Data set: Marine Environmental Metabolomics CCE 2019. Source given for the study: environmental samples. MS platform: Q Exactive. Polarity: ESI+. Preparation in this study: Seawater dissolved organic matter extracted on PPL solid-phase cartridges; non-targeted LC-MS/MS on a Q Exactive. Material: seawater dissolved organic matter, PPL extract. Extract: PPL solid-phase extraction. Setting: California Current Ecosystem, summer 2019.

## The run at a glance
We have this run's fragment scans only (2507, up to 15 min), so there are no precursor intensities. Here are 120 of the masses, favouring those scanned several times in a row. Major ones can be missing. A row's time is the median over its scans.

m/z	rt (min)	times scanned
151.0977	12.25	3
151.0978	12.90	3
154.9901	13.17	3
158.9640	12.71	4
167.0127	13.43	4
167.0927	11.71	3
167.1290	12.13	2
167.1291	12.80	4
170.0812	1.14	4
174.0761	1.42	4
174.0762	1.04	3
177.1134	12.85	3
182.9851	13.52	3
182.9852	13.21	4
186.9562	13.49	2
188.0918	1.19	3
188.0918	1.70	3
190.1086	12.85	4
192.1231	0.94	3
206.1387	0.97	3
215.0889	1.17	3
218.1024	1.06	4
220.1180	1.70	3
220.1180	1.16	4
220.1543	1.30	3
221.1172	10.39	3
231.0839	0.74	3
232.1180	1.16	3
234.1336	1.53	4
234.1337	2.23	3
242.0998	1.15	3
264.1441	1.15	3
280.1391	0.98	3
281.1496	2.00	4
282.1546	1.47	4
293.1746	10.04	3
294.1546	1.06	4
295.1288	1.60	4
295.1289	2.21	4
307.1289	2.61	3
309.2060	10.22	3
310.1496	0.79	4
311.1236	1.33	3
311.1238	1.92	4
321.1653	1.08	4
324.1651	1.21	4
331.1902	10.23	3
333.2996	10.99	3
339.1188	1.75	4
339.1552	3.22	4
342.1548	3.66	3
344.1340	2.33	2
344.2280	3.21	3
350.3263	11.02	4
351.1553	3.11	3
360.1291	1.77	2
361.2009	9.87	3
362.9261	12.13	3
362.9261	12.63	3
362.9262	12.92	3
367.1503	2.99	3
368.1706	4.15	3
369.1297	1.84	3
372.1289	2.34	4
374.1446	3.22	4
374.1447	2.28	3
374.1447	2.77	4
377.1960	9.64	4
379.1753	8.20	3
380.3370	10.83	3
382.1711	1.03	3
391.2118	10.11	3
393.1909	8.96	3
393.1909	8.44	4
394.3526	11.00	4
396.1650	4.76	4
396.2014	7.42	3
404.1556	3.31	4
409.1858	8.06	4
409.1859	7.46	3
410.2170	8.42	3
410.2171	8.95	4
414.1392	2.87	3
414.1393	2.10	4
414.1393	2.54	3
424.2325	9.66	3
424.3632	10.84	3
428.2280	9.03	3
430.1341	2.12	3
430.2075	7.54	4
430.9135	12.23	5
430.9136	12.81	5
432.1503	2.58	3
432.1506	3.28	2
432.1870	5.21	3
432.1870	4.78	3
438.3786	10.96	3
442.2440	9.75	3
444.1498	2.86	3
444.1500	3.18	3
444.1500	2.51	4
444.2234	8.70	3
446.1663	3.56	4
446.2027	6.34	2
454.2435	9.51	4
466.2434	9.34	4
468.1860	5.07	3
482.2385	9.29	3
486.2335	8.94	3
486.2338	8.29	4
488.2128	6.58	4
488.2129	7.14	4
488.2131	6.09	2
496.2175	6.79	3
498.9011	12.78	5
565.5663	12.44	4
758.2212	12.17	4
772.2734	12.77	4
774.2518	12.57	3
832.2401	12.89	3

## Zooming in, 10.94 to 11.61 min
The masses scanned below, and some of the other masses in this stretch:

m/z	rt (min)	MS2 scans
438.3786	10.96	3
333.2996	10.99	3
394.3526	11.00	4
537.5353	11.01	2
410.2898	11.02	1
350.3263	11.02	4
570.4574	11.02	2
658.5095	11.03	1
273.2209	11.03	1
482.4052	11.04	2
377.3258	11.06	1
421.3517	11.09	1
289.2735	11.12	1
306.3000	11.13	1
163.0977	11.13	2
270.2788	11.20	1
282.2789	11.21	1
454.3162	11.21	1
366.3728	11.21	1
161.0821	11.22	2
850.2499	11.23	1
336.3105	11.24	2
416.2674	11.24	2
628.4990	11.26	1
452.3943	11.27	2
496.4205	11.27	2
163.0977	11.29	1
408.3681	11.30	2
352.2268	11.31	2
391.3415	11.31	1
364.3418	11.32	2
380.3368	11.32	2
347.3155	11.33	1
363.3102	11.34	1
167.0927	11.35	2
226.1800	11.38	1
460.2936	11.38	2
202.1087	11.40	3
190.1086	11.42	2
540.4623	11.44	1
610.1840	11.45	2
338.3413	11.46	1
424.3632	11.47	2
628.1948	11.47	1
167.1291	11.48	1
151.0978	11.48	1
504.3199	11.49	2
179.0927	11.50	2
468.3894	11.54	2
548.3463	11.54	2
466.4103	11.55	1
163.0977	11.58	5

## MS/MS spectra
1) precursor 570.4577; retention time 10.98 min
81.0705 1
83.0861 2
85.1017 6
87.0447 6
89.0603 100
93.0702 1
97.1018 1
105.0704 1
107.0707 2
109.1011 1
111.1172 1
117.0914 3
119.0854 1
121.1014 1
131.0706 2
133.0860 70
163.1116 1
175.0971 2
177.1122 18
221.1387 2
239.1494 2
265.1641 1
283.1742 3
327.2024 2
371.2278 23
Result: Likely formula C29H60O9 ([M+NH4]+, ion C29H64NO9+). Likely class: Organooxygen compounds.
Possible structures for C29H60O9 [M+NH4]+ (probability):
- CCCCCCCCCCCC(C)OCCOCCOCCOCCOCCOCCOCCOCCO (0.26)
- CCCCCCCCCCCCCOCCOCCOCCOCCOCCOCCOCCOCCO (0.14)
- CCCCCCCCCCC(CC)OCCOCCOCCOCCOCCOCCOCCOCCO (in silico) (0.04)
- CCCCCCC(CCCCCC)OCCOCCOCCOCCOCCOCCOCCOCCO (in silico) (0.03)
- not listed (0.53)
Fragment ions:
- 85.1017 C6H13+
- 87.0447 C4H7O2+
- 89.0603 C4H9O2+
- 133.0860 C6H13O3+
- 177.1122 C8H17O4+
- 371.2278 C16H35O9+

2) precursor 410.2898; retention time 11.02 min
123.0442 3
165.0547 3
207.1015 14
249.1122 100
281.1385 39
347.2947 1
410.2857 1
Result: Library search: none. Tentative formulas, best first: C23H40NO5+, score 0.45.

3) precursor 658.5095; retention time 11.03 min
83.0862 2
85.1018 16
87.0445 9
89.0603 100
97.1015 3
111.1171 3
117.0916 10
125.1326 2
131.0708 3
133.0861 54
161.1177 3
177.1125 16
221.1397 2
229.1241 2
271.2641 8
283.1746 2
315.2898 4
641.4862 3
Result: Tentatively C13-Alcohol-10-ethoxylate, CCCCCCCCCCCCCOCCOCCOCCOCCOCCOCCOCCOCCOCCOCCO or a related isomer (C33H68O11, [M+NH4]+). Likely class: Organooxygen compounds.
Possible structures for C33H68O11 [M+NH4]+ (probability):
- C13-Alcohol-10-ethoxylate, CCCCCCCCCCCCCOCCOCCOCCOCCOCCOCCOCCOCCOCCOCCO (0.41)
- CC(C)CCCCCCCCCCOCCOCCOCCOCCOCCOCCOCCOCCOCCOCCO (0.05)
- not listed (0.54)
Fragment ions:
- 85.1018 C6H13+
- 87.0445 C4H7O2+
- 89.0603 C4H9O2+
- 117.0916 C6H13O2+
- 133.0861 C6H13O3+
- 177.1125 C8H17O4+
- 271.2641 C17H35O2+

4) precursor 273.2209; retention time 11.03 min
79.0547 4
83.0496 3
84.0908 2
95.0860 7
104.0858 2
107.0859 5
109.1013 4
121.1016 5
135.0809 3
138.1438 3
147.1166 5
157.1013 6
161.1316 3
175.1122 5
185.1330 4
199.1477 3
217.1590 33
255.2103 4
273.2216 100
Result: Ion formula C19H29O+; adduct and structure open.
Fragment ions:
- 79.0547 C6H7+
- 83.0496 C5H7O+
- 95.0860 C7H11+
- 107.0859 C8H11+
- 109.1013 C8H13+
- 121.1016 C9H13+
- 135.0809 C9H11O+
- 147.1166 C11H15+
- 157.1013 C12H13+
- 175.1122 C12H15O+ (C7H14 lost)
- 185.1330 C14H17+ (C5H12O lost)
- 199.1477 C15H19+ (C4H10O lost)
- 217.1590 C15H21O+ (C4H8 lost)
- 273.2216 C19H29O+ precursor

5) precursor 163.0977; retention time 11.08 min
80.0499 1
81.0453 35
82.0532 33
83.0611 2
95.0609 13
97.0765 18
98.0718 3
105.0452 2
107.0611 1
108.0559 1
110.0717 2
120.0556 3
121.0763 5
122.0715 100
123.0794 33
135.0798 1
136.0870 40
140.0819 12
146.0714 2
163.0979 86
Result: Ion formula C8H11N4+; adduct and structure open.
Fragment ions:
- 81.0453 C4H5N2+ (C4H6N2 lost)
- 95.0609 C5H7N2+ (C3H4N2 lost)
- 97.0765 C5H9N2+ (C3H2N2 lost)
- 121.0763 C7H9N2+ (CH2N2 lost)
- 122.0715 C6H8N3+ (C2H3N lost)
- 123.0794 C6H9N3+•
- 136.0870 C7H10N3+ (HCN lost)
- 163.0979 C8H11N4+ precursor

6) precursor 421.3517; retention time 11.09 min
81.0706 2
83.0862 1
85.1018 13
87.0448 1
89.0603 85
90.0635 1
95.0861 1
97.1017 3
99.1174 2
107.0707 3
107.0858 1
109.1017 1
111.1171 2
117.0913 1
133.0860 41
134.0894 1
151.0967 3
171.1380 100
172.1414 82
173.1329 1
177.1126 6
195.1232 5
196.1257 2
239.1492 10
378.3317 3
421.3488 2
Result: Likely formula C23H48O6 ([M+H]+, ion C23H49O6+).
Possible structures for C23H48O6 [M+H]+ (probability):
- 2-[2-[2-[2-(2-tridecoxyethoxy)ethoxy]ethoxy]ethoxy]ethanol, CCCCCCCCCCCCCOCCOCCOCCOCCOCCO (0.26)
- not listed (0.74)
Fragment ions:
- 85.1018 C6H13+
- 171.1380 C10H19O2+
- 195.1232 C8H19O5+
- 239.1492 C10H23O6+
- 421.3488 C23H49O6+ precursor

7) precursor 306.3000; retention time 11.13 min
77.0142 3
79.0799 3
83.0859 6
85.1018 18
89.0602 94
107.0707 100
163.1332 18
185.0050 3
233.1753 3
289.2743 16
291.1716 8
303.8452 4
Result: Likely formula C17H36O3 ([M+NH4]+, ion C17H40NO3+). Likely class: Organooxygen compounds.
Possible structures for C17H36O3 [M+NH4]+ (probability):
- 2-(2-tridecoxyethoxy)ethanol, CCCCCCCCCCCCCOCCOCCO (0.16)
- 2-[2-(11-methyldodecoxy)ethoxy]ethanol, CC(C)CCCCCCCCCCOCCOCCO (0.08)
- CCC(C)CCCCCCCCCOCCOCCO (in silico) (0.03)
- not listed (0.73)
Fragment ions:
- 83.0859 C6H11+
- 85.1018 C6H13+
- 107.0707 C4H11O3+
- 163.1332 C8H19O3+
- 289.2743 C17H37O3+ (NH3 lost)

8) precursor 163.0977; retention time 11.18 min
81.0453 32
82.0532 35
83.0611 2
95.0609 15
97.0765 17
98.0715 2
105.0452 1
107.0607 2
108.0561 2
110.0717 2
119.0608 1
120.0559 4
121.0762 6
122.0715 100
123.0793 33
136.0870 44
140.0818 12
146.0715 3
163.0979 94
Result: Ion formula C8H11N4+; adduct and structure open.
Fragment ions:
- 81.0453 C4H5N2+ (C4H6N2 lost)
- 95.0609 C5H7N2+ (C3H4N2 lost)
- 97.0765 C5H9N2+ (C3H2N2 lost)
- 120.0559 C6H6N3+ (C2H5N lost)
- 121.0762 C7H9N2+ (CH2N2 lost)
- 122.0715 C6H8N3+ (C2H3N lost)
- 123.0793 C6H9N3+•
- 136.0870 C7H10N3+ (HCN lost)
- 163.0979 C8H11N4+ precursor

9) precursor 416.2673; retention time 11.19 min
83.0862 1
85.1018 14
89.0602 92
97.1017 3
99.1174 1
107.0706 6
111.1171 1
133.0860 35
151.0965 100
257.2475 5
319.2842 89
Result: Likely 2-[2-(2-dodecoxyethoxy)ethoxy]ethyl hydrogen sulfate, CCCCCCCCCCCCOCCOCCOCCOS(=O)(=O)O or a close isomer (C18H38O7S, [M+NH4]+). Likely class: Organic sulfuric acids and derivatives.
Fragment ions:
- 85.1018 C6H13+
- 89.0602 C4H9O2+
- 107.0706 C4H11O3+
- 133.0860 C6H13O3+
- 151.0965 C6H15O4+
- 257.2475 C16H33O2+
- 319.2842 C18H39O4+ (H3NO3S lost)

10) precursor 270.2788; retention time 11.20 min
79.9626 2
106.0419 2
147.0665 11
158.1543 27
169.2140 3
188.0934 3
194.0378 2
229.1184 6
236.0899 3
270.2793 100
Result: Ion formula C17H36NO+; adduct and structure open. A better scan would help confirm this.
Possible structures for C17H35NO [M+H]+ (probability):
- Capsi-amide, CC(=O)NCCCCCCCCCCCCC(C)C (0.07)
- N-(propan-2-yl)tetradecanamide, CCCCCCCCCCCCCC(=O)NC(C)C (0.03)
- not listed (0.90)
Fragment ions:
- 158.1543 C9H20NO+
- 270.2793 C17H36NO+ precursor

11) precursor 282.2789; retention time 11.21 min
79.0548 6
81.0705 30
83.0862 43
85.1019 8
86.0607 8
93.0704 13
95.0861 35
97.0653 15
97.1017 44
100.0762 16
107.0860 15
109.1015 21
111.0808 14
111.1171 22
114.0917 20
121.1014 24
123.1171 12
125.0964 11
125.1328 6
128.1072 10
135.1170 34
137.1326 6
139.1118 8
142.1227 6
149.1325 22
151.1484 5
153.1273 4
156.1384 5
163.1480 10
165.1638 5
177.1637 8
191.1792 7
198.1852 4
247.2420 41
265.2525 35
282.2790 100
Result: A weak lead: FA 18:1 amide, C18H35NO, [M+H]+.
Fragment ions:
- 79.0548 C6H7+
- 81.0705 C6H9+
- 83.0862 C6H11+
- 85.1019 C6H13+
- 86.0607 C4H8NO+
- 93.0704 C7H9+
- 95.0861 C7H11+
- 97.0653 C6H9O+
- 97.1017 C7H13+
- 100.0762 C5H10NO+
- 107.0860 C8H11+
- 109.1015 C8H13+
- 111.0808 C7H11O+
- 111.1171 C8H15+
- 114.0917 C6H12NO+
- 121.1014 C9H13+
- 123.1171 C9H15+
- 125.0964 C8H13O+
- 125.1328 C9H17+
- 128.1072 C7H14NO+
- 135.1170 C10H15+
- 137.1326 C10H17+
- 139.1118 C9H15O+
- 142.1227 C8H16NO+
- 149.1325 C11H17+
- 151.1484 C11H19+
- 153.1273 C10H17O+
- 156.1384 C9H18NO+
- 165.1638 C12H21+
- 198.1852 C12H24NO+ (C6H12 lost)
- 247.2420 C18H31+ (H2O + NH3 lost)
- 265.2525 C18H33O+ (NH3 lost)
- 282.2790 C18H36NO+ precursor

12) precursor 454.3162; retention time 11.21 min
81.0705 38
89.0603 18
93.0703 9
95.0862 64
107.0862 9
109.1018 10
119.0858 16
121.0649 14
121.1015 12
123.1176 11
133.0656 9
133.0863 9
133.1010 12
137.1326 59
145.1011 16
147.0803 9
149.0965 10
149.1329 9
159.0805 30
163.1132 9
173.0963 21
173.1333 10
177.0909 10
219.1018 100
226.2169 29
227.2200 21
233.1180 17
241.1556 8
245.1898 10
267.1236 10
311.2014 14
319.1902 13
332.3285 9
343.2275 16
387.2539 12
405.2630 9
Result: Ion formula C25H44NO6+; adduct and structure open.
Fragment ions:
- 81.0705 C6H9+
- 93.0703 C7H9+
- 95.0862 C7H11+
- 107.0862 C8H11+
- 109.1018 C8H13+
- 119.0858 C9H11+
- 121.0649 C8H9O+
- 121.1015 C9H13+
- 123.1176 C9H15+
- 133.0656 C9H9O+
- 133.1010 C10H13+
- 137.1326 C10H17+
- 145.1011 C11H13+
- 147.0803 C10H11O+
- 149.0965 C10H13O+
- 149.1329 C11H17+
- 159.0805 C11H11O+
- 163.1132 C11H15O+
- 173.0963 C12H13O+
- 173.1333 C13H17+
- 177.0909 C11H13O2+
- 219.1018 C13H15O3+
- 226.2169 C14H28NO+
- 233.1180 C14H17O3+
- 245.1898 C17H25O+
- 267.1236 C14H19O5+
- 343.2275 C22H31O3+
- 387.2539 C24H35O4+

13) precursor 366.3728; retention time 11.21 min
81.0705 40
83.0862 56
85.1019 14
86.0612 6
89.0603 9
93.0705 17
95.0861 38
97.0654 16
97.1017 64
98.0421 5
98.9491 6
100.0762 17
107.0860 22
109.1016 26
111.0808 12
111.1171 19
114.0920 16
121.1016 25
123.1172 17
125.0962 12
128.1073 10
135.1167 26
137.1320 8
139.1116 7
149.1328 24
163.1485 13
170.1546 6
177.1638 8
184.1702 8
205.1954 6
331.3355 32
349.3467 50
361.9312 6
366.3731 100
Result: Likely formula C24H47NO ([M+H]+, ion C24H48NO+). Likely class: Fatty Acyls.
Fragment ions:
- 81.0705 C6H9+
- 83.0862 C6H11+
- 85.1019 C6H13+
- 86.0612 C4H8NO+
- 93.0705 C7H9+
- 95.0861 C7H11+
- 97.0654 C6H9O+
- 97.1017 C7H13+
- 100.0762 C5H10NO+
- 107.0860 C8H11+
- 109.1016 C8H13+
- 111.0808 C7H11O+
- 111.1171 C8H15+
- 114.0920 C6H12NO+
- 121.1016 C9H13+
- 123.1172 C9H15+
- 125.0962 C8H13O+
- 128.1073 C7H14NO+
- 135.1167 C10H15+
- 137.1320 C10H17+
- 139.1116 C9H15O+
- 149.1328 C11H17+
- 163.1485 C12H19+
- 170.1546 C10H20NO+
- 177.1638 C13H21+
- 184.1702 C11H22NO+
- 349.3467 C24H45O+ (NH3 lost)
- 366.3731 C24H48NO+ precursor

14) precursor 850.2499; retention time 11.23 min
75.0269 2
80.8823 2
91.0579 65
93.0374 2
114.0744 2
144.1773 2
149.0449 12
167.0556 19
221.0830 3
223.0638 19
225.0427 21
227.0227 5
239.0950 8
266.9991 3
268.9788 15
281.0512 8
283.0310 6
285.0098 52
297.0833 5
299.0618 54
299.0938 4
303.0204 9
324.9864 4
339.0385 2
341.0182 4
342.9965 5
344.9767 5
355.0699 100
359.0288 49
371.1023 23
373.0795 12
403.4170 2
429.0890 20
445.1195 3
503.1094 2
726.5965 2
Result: Reads as siloxane background ion.

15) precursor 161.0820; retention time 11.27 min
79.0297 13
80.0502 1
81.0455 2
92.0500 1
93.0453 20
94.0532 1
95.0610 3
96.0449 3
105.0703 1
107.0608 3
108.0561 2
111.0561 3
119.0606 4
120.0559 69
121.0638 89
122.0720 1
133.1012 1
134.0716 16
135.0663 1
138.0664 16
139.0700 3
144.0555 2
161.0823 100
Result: Ion formula C8H9N4+; adduct and structure open.
Fragment ions:
- 79.0297 C4H3N2+ (C4H6N2 lost)
- 93.0453 C5H5N2+ (C3H4N2 lost)
- 119.0606 C7H7N2+ (CH2N2 lost)
- 120.0559 C6H6N3+ (C2H3N lost)
- 121.0638 C6H7N3+•
- 134.0716 C7H8N3+ (HCN lost)
- 161.0823 C8H9N4+ precursor

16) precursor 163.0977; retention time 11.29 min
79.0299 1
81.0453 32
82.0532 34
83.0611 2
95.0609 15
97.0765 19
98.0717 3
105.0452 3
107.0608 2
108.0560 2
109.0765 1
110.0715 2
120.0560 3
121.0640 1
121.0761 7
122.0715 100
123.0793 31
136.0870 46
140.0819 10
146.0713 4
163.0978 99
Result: Ion formula C8H11N4+; adduct and structure open.
Fragment ions:
- 81.0453 C4H5N2+ (C4H6N2 lost)
- 95.0609 C5H7N2+ (C3H4N2 lost)
- 97.0765 C5H9N2+ (C3H2N2 lost)
- 121.0761 C7H9N2+ (CH2N2 lost)
- 122.0715 C6H8N3+ (C2H3N lost)
- 123.0793 C6H9N3+•
- 136.0870 C7H10N3+ (HCN lost)
- 146.0713 C8H8N3+ (NH3 lost)
- 163.0978 C8H11N4+ precursor

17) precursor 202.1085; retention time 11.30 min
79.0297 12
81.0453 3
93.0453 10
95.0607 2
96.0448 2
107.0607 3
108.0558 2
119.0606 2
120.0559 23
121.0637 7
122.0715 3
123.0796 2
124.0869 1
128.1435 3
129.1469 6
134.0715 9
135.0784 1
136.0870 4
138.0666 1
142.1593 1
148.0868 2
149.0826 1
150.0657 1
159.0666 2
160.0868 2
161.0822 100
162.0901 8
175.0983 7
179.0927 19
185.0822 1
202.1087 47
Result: Ion formula C10H12N5+; adduct and structure open.
Fragment ions:
- 79.0297 C4H3N2+
- 93.0453 C5H5N2+
- 120.0559 C6H6N3+ (C4H6N2 lost)
- 134.0715 C7H8N3+ (C3H4N2 lost)
- 161.0822 C8H9N4+ (C2H3N lost)
- 175.0983 C9H11N4+ (HCN lost)
- 202.1087 C10H12N5+ precursor

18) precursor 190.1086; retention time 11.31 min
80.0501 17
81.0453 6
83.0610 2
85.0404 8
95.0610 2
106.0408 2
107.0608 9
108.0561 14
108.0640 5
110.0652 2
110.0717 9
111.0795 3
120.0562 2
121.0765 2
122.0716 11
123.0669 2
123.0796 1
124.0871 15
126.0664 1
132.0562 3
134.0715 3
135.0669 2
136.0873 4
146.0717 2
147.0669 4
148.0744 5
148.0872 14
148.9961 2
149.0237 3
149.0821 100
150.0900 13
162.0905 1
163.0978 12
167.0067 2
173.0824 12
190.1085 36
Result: Ion formula C9H12N5+; adduct and structure open.
Fragment ions:
- 80.0501 C5H6N+
- 81.0453 C4H5N2+
- 107.0608 C6H7N2+ (C3H5N3 lost)
- 108.0561 C5H6N3+ (C4H6N2 lost)
- 110.0717 C5H8N3+ (C4H4N2 lost)
- 122.0716 C6H8N3+ (C3H4N2 lost)
- 124.0871 C6H10N3+ (C3H2N2 lost)
- 136.0873 C7H10N3+ (C2H2N2 lost)
- 147.0669 C7H7N4+ (C2H5N lost)
- 148.0872 C8H10N3+ (CH2N2 lost)
- 149.0821 C7H9N4+ (C2H3N lost)
- 150.0900 C7H10N4+•
- 163.0978 C8H11N4+ (HCN lost)
- 173.0824 C9H9N4+ (NH3 lost)
- 190.1085 C9H12N5+ precursor

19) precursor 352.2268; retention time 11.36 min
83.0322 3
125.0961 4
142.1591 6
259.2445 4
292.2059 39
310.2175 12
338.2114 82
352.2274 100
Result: Likely formula C23H29NO2 ([M+H]+, ion C23H30NO2+).
Fragment ions:
- 125.0961 C8H13O+
- 142.1591 C9H20N+
- 292.2059 C21H26N+ (C2H4O2 lost)
- 310.2175 C21H28NO+ (C2H2O lost)
- 338.2114 C22H28NO2+ (CH2 lost)
- 352.2274 C23H30NO2+ precursor

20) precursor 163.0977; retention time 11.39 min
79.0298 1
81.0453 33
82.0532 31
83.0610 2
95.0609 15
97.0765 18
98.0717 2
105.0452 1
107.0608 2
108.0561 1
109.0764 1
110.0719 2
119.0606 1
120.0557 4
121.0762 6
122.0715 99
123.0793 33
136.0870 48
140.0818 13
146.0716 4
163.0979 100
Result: Ion formula C8H11N4+; adduct and structure open.
Fragment ions:
- 81.0453 C4H5N2+ (C4H6N2 lost)
- 95.0609 C5H7N2+ (C3H4N2 lost)
- 97.0765 C5H9N2+ (C3H2N2 lost)
- 121.0762 C7H9N2+ (CH2N2 lost)
- 122.0715 C6H8N3+ (C2H3N lost)
- 123.0793 C6H9N3+•
- 136.0870 C7H10N3+ (HCN lost)
- 146.0716 C8H8N3+ (NH3 lost)
- 163.0979 C8H11N4+ precursor

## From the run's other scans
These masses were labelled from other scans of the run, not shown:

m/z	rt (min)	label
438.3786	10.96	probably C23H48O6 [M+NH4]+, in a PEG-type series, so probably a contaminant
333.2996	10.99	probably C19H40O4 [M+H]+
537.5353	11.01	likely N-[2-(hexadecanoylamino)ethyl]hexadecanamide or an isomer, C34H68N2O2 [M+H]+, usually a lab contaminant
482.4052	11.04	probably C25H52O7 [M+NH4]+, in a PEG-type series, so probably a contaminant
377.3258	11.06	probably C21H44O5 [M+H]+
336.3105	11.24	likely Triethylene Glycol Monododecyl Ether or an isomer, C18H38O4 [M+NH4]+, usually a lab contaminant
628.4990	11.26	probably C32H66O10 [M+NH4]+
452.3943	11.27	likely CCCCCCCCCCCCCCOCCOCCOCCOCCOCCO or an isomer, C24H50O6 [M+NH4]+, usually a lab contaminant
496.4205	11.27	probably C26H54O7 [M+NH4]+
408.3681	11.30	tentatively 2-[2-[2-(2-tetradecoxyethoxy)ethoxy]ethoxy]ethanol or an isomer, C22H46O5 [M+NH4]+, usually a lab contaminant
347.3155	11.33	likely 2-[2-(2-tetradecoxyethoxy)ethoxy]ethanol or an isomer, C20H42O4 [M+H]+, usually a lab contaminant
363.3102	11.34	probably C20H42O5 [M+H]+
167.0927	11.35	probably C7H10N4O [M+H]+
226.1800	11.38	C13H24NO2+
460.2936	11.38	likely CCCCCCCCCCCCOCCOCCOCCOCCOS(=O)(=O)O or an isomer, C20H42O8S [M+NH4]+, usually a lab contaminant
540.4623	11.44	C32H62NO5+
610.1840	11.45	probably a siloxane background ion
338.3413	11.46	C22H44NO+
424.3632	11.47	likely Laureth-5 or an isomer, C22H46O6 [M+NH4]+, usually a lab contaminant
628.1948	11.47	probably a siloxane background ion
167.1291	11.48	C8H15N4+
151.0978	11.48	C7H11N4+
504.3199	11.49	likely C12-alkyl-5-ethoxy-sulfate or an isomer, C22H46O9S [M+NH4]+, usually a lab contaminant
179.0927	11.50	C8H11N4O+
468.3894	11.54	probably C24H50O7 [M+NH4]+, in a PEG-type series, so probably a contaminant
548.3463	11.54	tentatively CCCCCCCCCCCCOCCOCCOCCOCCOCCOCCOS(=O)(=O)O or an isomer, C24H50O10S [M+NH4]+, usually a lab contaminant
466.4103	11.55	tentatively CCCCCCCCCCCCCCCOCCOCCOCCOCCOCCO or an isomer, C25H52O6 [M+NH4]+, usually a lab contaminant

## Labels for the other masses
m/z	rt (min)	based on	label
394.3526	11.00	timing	probably [M+NH4]+ of the molecule that gives 377.3258 (C21H44O5)
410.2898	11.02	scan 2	not assigned
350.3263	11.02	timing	probably [M+NH4]+ of the molecule that gives 333.2996 (C19H40O4)
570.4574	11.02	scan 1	probably C29H60O9 [M+NH4]+, in a PEG-type series, so probably a contaminant
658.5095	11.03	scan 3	tentatively C13-Alcohol-10-ethoxylate or an isomer, C33H68O11 [M+NH4]+, usually a lab contaminant
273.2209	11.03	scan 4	C19H29O+
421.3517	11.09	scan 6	probably C23H48O6 [M+H]+
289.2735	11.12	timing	probably [M+H]+ of the molecule that gives 306.3000 (C17H36O3), in a PEG-type series, so probably a contaminant
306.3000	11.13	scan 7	probably C17H36O3 [M+NH4]+, in a PEG-type series, so probably a contaminant
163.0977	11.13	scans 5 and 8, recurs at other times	C8H11N4+ (perhaps background, or a peak's tail)
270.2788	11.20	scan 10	probably C17H36NO+
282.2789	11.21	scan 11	tentatively FA 18:1 amide, C18H35NO [M+H]+, usually a lab contaminant
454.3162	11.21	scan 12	C25H44NO6+
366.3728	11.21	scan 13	probably C24H47NO [M+H]+
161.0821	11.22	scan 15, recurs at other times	C8H9N4+ (perhaps background, or a peak's tail)
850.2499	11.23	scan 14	probably a siloxane background ion
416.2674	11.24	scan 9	likely 2-[2-(2-dodecoxyethoxy)ethoxy]ethyl hydrogen sulfate or an isomer, C18H38O7S [M+NH4]+, usually a lab contaminant
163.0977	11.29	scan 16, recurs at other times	C8H11N4+ (perhaps background, or a peak's tail)
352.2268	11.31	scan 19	probably C23H29NO2 [M+H]+
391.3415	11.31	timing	probably [M+H]+ of the molecule that gives 408.3681 (C22H46O5), usually a lab contaminant
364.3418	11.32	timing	probably [M+NH4]+ of the molecule that gives 347.3155 (likely 2-[2-(2-tetradecoxyethoxy)ethoxy]ethanol or an isomer), usually a lab contaminant
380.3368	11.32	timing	probably [M+NH4]+ of the molecule that gives 363.3102 (C20H42O5)
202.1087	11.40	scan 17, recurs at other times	C10H12N5+ (perhaps background, or a peak's tail)
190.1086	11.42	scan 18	C9H12N5+
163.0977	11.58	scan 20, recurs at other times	C8H11N4+ (perhaps background, or a peak's tail)

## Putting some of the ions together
- At 10.99 min, 2 masses probably come from one molecule, C19H40O4: 333.2996 [M+H]+ and 350.3263 [M+NH4]+.
- At 11.06 min, 2 masses probably come from one molecule, C21H44O5: 377.3258 [M+H]+ and 394.3526 [M+NH4]+.
- At 11.13 min, 2 masses probably come from one molecule, C17H36O3, in a PEG-type series, so probably a contaminant: 306.3000 [M+NH4]+ and 289.2735 [M+H]+.
- At 11.30 min, 2 masses probably come from one molecule, tentatively 2-[2-[2-(2-tetradecoxyethoxy)ethoxy]ethoxy]ethanol or an isomer (C22H46O5), usually a lab contaminant: 408.3681 [M+NH4]+ and 391.3415 [M+H]+.
- At 11.33 min, 2 masses probably come from one molecule, likely 2-[2-(2-tetradecoxyethoxy)ethoxy]ethanol or an isomer (C20H42O4), usually a lab contaminant: 347.3155 [M+H]+ and 364.3418 [M+NH4]+.
- At 11.34 min, 2 masses probably come from one molecule, C20H42O5: 363.3102 [M+H]+ and 380.3368 [M+NH4]+.